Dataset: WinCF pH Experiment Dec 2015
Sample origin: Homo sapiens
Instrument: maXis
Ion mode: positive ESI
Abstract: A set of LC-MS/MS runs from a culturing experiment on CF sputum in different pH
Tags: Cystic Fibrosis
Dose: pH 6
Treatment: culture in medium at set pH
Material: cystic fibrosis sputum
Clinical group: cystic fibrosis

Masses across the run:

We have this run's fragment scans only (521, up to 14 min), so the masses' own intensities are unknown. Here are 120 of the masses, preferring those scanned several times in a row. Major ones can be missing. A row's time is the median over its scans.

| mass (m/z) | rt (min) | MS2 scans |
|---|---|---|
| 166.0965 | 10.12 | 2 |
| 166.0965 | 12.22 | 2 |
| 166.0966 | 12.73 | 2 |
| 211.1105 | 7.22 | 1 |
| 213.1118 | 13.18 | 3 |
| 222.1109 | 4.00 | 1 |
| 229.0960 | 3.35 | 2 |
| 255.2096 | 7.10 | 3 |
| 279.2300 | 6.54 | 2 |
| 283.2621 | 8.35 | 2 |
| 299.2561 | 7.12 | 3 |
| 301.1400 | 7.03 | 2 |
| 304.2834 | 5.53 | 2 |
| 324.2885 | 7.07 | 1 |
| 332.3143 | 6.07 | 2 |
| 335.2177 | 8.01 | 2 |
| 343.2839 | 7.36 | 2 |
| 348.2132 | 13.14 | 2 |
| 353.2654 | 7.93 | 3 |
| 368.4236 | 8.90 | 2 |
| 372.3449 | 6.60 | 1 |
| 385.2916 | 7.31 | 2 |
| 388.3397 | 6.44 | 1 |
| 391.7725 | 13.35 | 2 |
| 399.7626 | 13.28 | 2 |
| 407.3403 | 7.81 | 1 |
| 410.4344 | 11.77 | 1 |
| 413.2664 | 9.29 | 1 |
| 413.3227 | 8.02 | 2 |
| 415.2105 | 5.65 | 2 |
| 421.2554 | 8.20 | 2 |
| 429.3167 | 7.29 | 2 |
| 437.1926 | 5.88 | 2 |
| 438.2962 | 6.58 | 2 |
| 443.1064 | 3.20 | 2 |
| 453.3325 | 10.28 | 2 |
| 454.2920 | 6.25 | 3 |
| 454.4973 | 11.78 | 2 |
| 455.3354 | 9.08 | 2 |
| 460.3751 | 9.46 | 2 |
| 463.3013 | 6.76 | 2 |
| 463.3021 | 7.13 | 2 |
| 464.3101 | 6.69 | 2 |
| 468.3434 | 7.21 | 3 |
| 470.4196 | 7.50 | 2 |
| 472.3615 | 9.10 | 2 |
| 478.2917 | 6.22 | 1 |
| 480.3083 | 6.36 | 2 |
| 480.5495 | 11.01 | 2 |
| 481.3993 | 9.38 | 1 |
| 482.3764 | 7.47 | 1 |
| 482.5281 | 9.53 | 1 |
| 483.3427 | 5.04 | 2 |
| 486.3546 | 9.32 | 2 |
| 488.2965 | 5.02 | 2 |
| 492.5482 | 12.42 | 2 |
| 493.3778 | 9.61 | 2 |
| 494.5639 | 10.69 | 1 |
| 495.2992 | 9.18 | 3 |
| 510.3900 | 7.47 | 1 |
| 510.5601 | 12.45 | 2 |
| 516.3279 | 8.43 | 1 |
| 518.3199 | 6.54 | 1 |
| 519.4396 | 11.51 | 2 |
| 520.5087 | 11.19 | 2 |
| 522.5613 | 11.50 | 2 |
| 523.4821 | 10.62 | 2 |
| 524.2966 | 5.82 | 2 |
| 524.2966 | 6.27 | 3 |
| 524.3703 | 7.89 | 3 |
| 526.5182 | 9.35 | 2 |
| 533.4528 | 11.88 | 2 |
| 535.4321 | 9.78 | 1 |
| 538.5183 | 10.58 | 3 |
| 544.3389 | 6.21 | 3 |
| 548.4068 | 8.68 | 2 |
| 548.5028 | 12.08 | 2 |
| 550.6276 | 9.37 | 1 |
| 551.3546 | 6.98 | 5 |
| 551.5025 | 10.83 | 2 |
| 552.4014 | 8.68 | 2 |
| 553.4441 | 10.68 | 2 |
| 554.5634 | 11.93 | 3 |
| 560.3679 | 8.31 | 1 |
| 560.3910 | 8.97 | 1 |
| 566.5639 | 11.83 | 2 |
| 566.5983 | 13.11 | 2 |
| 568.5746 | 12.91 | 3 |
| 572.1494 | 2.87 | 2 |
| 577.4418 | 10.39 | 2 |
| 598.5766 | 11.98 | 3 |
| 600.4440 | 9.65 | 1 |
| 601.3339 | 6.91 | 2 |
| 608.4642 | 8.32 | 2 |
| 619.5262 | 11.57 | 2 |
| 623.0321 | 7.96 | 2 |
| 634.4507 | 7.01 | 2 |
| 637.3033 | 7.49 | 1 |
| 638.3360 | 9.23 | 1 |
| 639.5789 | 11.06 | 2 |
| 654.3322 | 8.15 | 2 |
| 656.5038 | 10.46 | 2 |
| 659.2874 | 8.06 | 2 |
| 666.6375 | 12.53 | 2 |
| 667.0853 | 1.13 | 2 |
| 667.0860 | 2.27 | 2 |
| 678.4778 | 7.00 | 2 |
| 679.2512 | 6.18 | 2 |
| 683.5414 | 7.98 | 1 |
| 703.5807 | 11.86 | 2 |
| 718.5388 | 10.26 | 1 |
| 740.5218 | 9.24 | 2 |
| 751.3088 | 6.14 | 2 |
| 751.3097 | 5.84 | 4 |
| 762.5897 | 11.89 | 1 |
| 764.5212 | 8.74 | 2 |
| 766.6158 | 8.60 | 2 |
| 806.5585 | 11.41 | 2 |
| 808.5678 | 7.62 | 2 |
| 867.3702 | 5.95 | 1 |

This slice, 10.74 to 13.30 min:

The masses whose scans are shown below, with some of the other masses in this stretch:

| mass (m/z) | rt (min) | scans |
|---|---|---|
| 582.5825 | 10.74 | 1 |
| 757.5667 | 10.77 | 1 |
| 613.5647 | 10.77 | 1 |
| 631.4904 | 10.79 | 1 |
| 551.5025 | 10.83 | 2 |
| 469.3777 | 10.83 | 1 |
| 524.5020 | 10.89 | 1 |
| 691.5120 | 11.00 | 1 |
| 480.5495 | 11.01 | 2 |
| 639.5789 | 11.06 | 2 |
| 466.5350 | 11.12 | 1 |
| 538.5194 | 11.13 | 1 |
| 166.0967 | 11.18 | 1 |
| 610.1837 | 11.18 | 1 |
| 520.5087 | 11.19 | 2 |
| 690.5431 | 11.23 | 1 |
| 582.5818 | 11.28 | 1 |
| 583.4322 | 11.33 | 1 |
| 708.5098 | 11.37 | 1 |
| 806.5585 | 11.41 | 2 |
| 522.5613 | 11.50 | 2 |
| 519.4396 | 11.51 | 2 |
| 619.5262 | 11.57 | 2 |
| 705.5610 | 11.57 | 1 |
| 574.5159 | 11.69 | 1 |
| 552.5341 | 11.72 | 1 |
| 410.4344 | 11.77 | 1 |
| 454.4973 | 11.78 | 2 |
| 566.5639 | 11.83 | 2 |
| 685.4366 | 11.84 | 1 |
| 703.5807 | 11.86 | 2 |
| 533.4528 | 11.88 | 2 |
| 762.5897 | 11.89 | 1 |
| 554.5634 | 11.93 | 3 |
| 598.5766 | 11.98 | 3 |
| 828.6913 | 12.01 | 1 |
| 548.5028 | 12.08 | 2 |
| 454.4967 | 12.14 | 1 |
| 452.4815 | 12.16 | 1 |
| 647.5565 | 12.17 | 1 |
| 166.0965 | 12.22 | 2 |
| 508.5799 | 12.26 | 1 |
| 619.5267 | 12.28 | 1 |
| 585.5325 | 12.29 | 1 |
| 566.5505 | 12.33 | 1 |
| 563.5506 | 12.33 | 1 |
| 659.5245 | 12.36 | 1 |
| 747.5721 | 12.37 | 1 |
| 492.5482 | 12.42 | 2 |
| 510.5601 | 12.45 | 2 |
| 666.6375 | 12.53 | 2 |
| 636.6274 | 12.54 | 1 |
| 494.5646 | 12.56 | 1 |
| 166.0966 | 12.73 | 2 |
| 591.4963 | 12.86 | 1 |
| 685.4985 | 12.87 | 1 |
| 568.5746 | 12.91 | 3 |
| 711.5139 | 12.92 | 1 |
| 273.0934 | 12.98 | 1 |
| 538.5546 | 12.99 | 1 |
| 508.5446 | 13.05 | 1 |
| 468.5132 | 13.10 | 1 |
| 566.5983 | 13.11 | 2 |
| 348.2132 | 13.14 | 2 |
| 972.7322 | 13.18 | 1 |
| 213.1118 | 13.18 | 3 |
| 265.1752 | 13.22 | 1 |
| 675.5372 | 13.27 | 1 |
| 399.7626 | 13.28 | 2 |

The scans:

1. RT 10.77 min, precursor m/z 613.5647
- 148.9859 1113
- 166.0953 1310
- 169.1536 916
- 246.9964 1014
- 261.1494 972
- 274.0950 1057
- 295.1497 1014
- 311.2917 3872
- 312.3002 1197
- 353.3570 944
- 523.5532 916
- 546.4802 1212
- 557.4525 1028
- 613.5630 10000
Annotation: Unassigned.

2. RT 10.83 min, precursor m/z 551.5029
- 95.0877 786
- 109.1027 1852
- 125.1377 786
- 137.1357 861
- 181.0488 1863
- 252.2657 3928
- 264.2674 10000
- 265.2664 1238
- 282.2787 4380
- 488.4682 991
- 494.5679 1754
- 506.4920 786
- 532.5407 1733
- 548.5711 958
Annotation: No confident match or formula.

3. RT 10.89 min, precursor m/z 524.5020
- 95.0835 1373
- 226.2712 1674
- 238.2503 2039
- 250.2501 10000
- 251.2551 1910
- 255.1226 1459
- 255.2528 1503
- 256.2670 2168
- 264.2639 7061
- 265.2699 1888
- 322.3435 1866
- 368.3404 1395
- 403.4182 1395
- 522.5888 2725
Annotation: Best ion formula, uncertain: C33H66NO3+. Some main peaks are unassigned, so the spectrum may be mixed.

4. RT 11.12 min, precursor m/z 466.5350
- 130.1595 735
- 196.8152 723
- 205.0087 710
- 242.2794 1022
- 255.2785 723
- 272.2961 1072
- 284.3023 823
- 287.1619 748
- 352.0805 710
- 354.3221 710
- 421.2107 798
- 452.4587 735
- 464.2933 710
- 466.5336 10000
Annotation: Best ion formula, uncertain: C32H68N+. A better scan would help confirm this.

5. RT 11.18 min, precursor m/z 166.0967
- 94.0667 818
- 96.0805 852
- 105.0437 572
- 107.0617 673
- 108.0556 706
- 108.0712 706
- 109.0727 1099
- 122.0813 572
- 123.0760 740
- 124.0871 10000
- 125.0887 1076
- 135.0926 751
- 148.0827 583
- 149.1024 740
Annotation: Ion C8H12N3O+, likely [M+H]+ of C8H11N3O; structure open. Estimated probability 0.94.
Fragment ions: m/z 96.0805 C6H10N+ loss of C2H2N2O; m/z 105.0437 C6H5N2+ loss of C2H7NO; m/z 108.0556 C5H6N3+ loss of C3H6O; m/z 124.0871 C6H10N3+ loss of C2H2O
Possible structures for C8H11N3O [M+H]+ (probability): CC(=O)Nc1ccc(C)c(N)n1 (in silico) 0.07; CC(=O)Nc1nc(N)ccc1C (in silico) 0.07; CC(=O)Nc1cc(C)cc(N)n1 (in silico) 0.04; not listed 0.82

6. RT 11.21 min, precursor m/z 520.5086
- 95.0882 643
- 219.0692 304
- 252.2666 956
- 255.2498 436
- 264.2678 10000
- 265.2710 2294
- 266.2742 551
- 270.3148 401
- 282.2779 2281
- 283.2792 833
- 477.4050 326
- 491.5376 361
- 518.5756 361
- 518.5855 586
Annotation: Cer 18:1;O2/16:0, C34H67NO3, [M+H-H2O]+; ceramide by its class-specific fragments. Double-bond positions are not determined.
Fragment ions: m/z 252.2666 C17H34N+; m/z 264.2678 C18H34N+; m/z 270.3148 C18H40N+; m/z 282.2779 C18H36NO+

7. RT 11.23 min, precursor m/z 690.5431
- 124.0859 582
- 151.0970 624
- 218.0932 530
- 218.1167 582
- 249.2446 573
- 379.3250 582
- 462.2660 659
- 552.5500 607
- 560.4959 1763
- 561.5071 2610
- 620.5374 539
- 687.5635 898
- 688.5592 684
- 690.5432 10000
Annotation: By mass alone: 124.0859 C6H10N3+.

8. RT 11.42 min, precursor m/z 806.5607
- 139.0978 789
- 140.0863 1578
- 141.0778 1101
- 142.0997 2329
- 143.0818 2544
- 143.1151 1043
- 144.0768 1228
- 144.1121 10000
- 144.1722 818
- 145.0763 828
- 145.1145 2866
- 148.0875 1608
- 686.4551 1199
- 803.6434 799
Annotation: Best ion formula, uncertain: C46H81NO8P+. A better scan would help confirm this. Some main peaks are unassigned, so the spectrum may be mixed.

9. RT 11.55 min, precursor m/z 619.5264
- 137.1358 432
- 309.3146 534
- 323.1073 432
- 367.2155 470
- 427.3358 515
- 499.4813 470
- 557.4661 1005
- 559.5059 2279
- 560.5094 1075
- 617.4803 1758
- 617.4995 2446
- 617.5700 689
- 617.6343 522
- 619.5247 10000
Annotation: Neutral losses: C2H4O2 to 559.5059.

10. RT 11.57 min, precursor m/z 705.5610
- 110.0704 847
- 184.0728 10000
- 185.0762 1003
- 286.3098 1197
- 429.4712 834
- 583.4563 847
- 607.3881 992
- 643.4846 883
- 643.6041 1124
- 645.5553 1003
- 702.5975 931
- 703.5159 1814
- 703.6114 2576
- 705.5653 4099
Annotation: By mass alone: 110.0704 C5H8N3+.

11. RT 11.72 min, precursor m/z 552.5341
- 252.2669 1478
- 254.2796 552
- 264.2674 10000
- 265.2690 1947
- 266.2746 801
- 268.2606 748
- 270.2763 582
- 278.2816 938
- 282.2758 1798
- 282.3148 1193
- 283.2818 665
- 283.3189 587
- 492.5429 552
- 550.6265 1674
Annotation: ceramide; Cer 18:1;O2/17:0; C35H69NO3; [M+H]+.
Fragment ions: m/z 252.2669 C17H34N+; m/z 264.2674 C18H34N+; m/z 268.2606 C17H34NO+; m/z 270.2763 C17H36NO+; m/z 278.2816 C19H36N+; m/z 282.3148 C19H40N+

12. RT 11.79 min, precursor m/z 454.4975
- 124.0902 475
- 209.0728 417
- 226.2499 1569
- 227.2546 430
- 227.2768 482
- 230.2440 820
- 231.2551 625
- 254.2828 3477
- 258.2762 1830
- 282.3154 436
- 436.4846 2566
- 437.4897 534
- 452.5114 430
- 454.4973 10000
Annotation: Best ion formula, uncertain: C30H64NO+. A better scan would help confirm this.

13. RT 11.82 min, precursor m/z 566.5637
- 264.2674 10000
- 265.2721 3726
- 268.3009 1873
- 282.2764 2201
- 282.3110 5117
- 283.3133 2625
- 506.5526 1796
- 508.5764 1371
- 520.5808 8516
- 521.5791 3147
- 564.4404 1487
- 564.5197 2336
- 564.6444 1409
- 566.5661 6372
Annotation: No confident match or formula.

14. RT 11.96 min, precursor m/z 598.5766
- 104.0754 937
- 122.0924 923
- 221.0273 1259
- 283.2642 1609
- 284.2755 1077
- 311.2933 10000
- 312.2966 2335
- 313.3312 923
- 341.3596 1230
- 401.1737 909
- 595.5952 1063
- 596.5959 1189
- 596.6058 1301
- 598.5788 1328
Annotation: Ranked ion formulas (unconfirmed): C37H76NO4+, score 0.11.

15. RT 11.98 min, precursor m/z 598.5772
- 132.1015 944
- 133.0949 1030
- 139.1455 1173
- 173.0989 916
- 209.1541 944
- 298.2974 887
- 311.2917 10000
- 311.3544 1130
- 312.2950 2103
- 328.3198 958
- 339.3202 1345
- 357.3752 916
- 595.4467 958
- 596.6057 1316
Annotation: Ranked ion formulas (unconfirmed): C37H76NO4+, score 0.20.

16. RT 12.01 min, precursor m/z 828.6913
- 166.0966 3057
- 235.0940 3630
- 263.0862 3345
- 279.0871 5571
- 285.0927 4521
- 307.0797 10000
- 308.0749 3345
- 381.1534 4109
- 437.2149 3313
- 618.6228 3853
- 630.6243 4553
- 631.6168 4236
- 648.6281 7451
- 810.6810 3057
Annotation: Best ion formula, uncertain: C48H94NO9+.

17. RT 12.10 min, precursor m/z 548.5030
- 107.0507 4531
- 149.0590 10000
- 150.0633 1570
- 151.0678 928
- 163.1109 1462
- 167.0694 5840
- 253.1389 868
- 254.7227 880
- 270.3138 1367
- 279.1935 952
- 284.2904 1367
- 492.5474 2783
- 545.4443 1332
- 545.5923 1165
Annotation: Not annotated.

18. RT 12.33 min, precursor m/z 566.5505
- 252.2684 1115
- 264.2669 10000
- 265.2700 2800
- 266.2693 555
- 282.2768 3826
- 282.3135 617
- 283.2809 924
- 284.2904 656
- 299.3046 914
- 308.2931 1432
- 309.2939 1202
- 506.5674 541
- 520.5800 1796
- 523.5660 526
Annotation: Level 3: Cer 18:1;O2/18:0 | C36H71NO3 | [M+H]+.
Fragment ions: m/z 252.2684 C17H34N+; m/z 264.2669 C18H34N+; m/z 282.2768 C18H36NO+; m/z 282.3135 C19H40N+; m/z 308.2931 C20H38NO+

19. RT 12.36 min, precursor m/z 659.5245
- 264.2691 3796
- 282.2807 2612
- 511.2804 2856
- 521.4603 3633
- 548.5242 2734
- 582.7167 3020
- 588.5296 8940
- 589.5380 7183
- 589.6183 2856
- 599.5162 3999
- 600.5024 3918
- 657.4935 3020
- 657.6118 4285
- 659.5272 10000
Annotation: Unassigned.

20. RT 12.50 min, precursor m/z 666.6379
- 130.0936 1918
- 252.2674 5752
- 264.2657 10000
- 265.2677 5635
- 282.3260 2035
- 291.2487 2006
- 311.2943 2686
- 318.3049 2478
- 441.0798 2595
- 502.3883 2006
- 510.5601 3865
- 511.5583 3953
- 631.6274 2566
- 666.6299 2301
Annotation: Best ion formula, uncertain: C42H84NO4+.

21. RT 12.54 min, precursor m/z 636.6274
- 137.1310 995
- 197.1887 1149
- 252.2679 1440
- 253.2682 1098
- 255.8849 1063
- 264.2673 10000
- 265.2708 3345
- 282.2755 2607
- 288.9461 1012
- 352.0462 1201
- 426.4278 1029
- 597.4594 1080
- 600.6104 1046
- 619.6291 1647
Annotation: ceramide; Cer 18:1;O2/23:0; C41H81NO3; [M+H]+.
Fragment ions: m/z 137.1310 C10H17+; m/z 197.1887 C13H25O+; m/z 252.2679 C17H34N+; m/z 264.2673 C18H34N+; m/z 426.4278 C27H56NO2+

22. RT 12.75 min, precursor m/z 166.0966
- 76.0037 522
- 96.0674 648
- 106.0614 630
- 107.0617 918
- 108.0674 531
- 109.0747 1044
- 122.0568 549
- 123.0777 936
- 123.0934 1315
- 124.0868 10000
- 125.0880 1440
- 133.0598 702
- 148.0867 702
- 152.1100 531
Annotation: Ion C8H12N3O+, likely [M+H]+ of C8H11N3O; structure open. Estimated probability 0.84.
Fragment ions: m/z 109.0747 C6H9N2+ loss of C2H3NO; m/z 124.0868 C6H10N3+ loss of C2H2O; m/z 148.0867 C8H10N3+ loss of H2O
Possible structures for C8H11N3O [M+H]+ (probability): CC(=O)Nc1ccc(C)c(N)n1 (in silico) 0.07; CC(=O)Nc1nc(N)ccc1C (in silico) 0.06; CC(=O)Nc1cc(C)cc(N)n1 (in silico) 0.05; not listed 0.82

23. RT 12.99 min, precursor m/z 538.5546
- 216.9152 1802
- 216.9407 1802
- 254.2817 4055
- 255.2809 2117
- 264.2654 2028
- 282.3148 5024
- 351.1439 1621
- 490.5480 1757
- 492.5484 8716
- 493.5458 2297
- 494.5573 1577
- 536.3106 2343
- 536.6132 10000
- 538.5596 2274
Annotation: Neutral losses: CH2O2 to 492.5484.

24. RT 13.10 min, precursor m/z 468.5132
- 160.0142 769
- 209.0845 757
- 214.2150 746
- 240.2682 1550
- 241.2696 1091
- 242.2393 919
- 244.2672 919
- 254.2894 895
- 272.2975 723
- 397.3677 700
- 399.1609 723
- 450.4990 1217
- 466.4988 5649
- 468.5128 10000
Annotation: Ranked ion formulas (unconfirmed): C31H66NO+, score 0.35.

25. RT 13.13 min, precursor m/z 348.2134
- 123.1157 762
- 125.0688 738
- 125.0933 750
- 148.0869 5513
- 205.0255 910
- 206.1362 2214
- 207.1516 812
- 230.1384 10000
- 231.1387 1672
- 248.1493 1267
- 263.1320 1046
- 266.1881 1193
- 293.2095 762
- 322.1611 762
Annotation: Unassigned.

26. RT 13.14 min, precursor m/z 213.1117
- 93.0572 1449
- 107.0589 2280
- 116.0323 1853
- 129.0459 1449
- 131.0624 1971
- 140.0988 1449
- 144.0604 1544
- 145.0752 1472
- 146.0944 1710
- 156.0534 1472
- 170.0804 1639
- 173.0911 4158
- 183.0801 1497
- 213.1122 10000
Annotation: Possibly a dimer of the ion at 107.0589. By mass alone: 145.0752 C9H9N2+.

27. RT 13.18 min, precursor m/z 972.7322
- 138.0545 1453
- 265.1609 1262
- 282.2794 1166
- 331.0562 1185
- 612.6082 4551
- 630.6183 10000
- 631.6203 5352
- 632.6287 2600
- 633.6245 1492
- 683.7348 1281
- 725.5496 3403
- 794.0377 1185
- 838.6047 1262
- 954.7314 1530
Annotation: Probably Hex2Cer 42:2;O2, C54H101NO13, as [M+H]+. Estimated probability 0.75.
Fragment ions: m/z 138.0545 C7H8NO2+; m/z 282.2794 C18H36NO+; m/z 612.6082 C42H78NO+; m/z 630.6183 C42H80NO2+; m/z 632.6287 C42H82NO2+; m/z 725.5496 C42H77O9+

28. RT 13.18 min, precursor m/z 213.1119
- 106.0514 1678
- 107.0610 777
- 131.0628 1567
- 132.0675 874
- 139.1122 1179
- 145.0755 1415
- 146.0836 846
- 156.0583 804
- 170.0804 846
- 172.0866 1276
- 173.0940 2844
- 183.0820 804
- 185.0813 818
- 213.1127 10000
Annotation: Neutral losses: C2H4 to 185.0813, C2H2O3 to 139.1122. By mass alone: 145.0755 C9H9N2+, 139.1122 C9H15O+.

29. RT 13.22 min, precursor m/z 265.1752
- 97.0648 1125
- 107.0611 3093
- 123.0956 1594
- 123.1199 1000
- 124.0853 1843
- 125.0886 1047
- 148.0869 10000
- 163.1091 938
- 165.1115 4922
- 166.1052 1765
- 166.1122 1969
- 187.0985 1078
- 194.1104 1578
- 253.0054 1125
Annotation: Unassigned.

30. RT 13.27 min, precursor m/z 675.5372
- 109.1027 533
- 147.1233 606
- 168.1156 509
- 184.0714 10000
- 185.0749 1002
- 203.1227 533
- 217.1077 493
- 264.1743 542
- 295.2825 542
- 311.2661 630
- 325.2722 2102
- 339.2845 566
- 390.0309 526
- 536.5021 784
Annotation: Lipid: SM 32:1;O2 (C37H75N2O6P, [M+H]+). Only the total of carbons and double bonds is known.
Fragment ions: m/z 184.0714 C5H15NO4P+; m/z 264.1743 C19H22N+; m/z 311.2661 C18H35N2O2+; m/z 325.2722 C20H37O3+; m/z 536.5021 C34H66NO3+

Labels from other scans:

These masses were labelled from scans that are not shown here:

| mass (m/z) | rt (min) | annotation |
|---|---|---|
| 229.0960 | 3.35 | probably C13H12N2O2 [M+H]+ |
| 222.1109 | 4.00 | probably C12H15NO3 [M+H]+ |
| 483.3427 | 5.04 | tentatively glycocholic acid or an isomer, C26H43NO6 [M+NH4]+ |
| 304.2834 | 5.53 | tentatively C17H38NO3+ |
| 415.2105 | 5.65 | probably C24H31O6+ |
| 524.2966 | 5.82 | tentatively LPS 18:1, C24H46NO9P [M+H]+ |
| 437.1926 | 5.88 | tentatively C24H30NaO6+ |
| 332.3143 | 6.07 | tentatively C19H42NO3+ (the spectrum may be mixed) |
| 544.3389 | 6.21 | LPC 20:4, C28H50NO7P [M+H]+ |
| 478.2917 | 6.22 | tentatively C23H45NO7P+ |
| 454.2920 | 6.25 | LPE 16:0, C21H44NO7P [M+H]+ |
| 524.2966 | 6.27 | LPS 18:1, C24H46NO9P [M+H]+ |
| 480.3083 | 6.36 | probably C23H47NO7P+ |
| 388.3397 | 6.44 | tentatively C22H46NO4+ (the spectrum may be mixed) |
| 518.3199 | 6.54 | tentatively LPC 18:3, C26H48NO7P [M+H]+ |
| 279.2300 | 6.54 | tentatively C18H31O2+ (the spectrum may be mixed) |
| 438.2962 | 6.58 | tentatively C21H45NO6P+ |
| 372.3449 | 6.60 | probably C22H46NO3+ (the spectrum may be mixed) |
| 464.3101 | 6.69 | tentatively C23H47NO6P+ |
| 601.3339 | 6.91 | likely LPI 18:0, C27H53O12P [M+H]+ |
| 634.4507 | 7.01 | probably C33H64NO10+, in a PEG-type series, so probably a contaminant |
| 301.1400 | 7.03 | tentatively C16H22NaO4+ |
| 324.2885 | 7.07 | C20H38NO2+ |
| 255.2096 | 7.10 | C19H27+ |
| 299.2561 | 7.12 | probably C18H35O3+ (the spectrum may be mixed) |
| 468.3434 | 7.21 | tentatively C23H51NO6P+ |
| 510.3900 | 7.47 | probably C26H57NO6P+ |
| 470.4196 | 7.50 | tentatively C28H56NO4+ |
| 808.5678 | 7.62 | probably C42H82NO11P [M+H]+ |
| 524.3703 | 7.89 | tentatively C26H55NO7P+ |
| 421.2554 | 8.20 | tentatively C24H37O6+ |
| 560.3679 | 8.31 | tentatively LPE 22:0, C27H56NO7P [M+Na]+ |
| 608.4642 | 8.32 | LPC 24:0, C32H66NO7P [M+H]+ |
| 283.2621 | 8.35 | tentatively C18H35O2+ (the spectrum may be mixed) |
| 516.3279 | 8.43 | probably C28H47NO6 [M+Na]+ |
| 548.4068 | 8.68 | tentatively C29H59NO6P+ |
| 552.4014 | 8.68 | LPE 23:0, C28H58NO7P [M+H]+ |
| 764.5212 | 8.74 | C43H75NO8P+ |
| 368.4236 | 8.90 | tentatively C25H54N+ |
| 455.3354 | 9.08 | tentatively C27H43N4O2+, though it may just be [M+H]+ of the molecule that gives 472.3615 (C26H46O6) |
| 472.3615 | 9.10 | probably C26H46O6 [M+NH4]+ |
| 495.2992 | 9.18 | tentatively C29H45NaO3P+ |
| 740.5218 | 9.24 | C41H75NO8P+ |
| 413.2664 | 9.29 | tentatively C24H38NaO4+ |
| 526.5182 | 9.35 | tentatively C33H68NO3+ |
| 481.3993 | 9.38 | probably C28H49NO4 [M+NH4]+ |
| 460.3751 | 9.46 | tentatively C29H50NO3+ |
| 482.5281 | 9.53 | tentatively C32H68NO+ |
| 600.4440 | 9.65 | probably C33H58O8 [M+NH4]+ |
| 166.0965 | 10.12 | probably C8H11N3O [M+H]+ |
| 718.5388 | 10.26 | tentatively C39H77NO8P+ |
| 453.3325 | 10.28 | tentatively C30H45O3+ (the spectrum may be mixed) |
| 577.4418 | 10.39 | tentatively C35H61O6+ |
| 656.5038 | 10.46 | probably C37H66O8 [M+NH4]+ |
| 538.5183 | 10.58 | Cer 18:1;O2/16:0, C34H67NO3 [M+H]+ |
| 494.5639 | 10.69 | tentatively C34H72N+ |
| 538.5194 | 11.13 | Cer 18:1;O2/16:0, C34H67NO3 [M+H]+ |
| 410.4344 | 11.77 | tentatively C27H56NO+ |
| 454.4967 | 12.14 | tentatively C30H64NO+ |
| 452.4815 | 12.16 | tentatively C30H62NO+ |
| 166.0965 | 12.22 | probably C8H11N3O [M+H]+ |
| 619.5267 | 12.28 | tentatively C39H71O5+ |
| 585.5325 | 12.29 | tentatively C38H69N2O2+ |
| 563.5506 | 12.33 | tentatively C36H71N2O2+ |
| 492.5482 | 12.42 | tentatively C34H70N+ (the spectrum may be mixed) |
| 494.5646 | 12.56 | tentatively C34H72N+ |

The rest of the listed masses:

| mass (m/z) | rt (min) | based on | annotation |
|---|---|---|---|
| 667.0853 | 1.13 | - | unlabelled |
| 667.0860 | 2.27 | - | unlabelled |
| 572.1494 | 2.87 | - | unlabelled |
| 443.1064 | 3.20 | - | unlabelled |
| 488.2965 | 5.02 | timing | probably [M+Na]+ of the molecule that gives 483.3427 (tentatively glycocholic acid or an isomer) |
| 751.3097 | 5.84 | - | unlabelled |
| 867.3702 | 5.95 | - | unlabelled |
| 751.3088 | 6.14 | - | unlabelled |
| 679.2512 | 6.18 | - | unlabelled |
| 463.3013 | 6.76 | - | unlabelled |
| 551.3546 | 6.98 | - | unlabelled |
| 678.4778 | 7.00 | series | likely an ethoxylated polymer, in a series 44.026 Da apart in neutral mass |
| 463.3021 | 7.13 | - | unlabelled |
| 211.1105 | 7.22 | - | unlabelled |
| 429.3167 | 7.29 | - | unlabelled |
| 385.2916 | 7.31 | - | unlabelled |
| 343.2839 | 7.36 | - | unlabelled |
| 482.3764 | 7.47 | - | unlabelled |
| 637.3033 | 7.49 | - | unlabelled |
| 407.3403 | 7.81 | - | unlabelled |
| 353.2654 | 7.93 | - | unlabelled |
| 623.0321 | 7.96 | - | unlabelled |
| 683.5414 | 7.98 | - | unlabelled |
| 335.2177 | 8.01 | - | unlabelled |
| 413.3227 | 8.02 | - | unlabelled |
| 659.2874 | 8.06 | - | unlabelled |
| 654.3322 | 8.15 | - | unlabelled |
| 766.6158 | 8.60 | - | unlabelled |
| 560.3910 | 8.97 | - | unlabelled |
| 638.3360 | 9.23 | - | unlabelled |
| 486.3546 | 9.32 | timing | probably [M+Na]+ of the molecule that gives 481.3993 (C28H49NO4) |
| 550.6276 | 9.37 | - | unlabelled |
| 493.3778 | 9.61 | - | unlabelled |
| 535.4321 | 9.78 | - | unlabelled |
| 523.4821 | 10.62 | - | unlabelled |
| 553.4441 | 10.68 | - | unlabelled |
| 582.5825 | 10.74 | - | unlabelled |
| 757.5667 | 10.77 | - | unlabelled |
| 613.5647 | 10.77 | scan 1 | unlabelled |
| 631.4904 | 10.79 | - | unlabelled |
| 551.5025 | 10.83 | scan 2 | unlabelled |
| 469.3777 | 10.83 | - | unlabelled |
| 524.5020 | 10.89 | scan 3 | tentatively C33H66NO3+ (the spectrum may be mixed) |
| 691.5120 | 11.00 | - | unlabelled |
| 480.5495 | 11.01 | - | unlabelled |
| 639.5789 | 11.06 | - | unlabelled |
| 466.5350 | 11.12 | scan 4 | tentatively C32H68N+ |
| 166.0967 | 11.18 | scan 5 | probably C8H11N3O [M+H]+ |
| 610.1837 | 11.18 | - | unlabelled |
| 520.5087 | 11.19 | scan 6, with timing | probably [M+H-H2O]+ of the molecule that gives 538.5194 (Cer 18:1;O2/16:0) |
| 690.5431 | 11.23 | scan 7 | unlabelled |
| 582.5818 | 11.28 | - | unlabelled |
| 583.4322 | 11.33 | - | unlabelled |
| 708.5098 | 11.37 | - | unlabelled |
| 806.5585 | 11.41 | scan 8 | tentatively C46H81NO8P+ (the spectrum may be mixed) |
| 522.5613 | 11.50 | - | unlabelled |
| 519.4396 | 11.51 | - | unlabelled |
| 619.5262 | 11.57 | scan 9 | unlabelled |
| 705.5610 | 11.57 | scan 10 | unlabelled |
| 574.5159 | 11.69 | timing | probably [M+Na]+ of the molecule that gives 552.5341 (Cer 18:1;O2/17:0) |
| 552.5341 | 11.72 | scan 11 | Cer 18:1;O2/17:0, C35H69NO3 [M+H]+ |
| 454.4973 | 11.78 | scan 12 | tentatively C30H64NO+ |
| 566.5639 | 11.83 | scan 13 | unlabelled |
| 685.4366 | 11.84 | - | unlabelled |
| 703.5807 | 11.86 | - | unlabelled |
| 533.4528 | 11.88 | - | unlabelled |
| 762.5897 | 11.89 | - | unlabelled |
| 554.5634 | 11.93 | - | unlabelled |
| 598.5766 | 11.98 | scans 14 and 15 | unlabelled |
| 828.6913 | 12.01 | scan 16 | tentatively C48H94NO9+ |
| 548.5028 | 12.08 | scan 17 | unlabelled |
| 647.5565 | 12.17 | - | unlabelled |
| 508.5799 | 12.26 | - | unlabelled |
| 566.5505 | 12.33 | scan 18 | Cer 18:1;O2/18:0, C36H71NO3 [M+H]+ |
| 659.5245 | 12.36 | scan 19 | unlabelled |
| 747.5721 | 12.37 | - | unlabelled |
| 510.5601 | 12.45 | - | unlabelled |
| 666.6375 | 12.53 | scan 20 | tentatively C42H84NO4+ |
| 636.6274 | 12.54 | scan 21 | Cer 18:1;O2/23:0, C41H81NO3 [M+H]+ |
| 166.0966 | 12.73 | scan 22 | probably C8H11N3O [M+H]+ |
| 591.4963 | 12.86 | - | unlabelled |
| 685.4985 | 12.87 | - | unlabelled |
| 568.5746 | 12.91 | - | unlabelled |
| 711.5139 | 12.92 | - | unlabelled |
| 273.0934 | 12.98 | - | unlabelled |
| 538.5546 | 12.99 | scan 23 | unlabelled |
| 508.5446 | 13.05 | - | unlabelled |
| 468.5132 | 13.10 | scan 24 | unlabelled |
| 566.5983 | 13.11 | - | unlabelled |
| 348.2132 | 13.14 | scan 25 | unlabelled |
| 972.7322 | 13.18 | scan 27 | likely Hex2Cer 42:2;O2, C54H101NO13 [M+H]+ |
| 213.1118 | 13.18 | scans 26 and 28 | unlabelled |
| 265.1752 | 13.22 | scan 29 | unlabelled |
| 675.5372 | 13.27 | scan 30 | SM 32:1;O2, C37H75N2O6P [M+H]+ |
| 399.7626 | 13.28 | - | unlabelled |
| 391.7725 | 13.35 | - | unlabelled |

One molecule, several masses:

- At 5.04 min, 2 masses probably come from one molecule, tentatively glycocholic acid or an isomer (C26H43NO6): 483.3427 [M+NH4]+ and 488.2965 [M+Na]+.
- At 9.38 min, 2 masses probably come from one molecule, C28H49NO4: 481.3993 [M+NH4]+ and 486.3546 [M+Na]+.
- At 11.13 min, 2 masses probably come from one molecule, Cer 18:1;O2/16:0 (C34H67NO3): 538.5194 [M+H]+ and 520.5087 [M+H-H2O]+.
- At 11.72 min, 2 masses probably come from one molecule, Cer 18:1;O2/17:0 (C35H69NO3): 552.5341 [M+H]+ and 574.5159 [M+Na]+.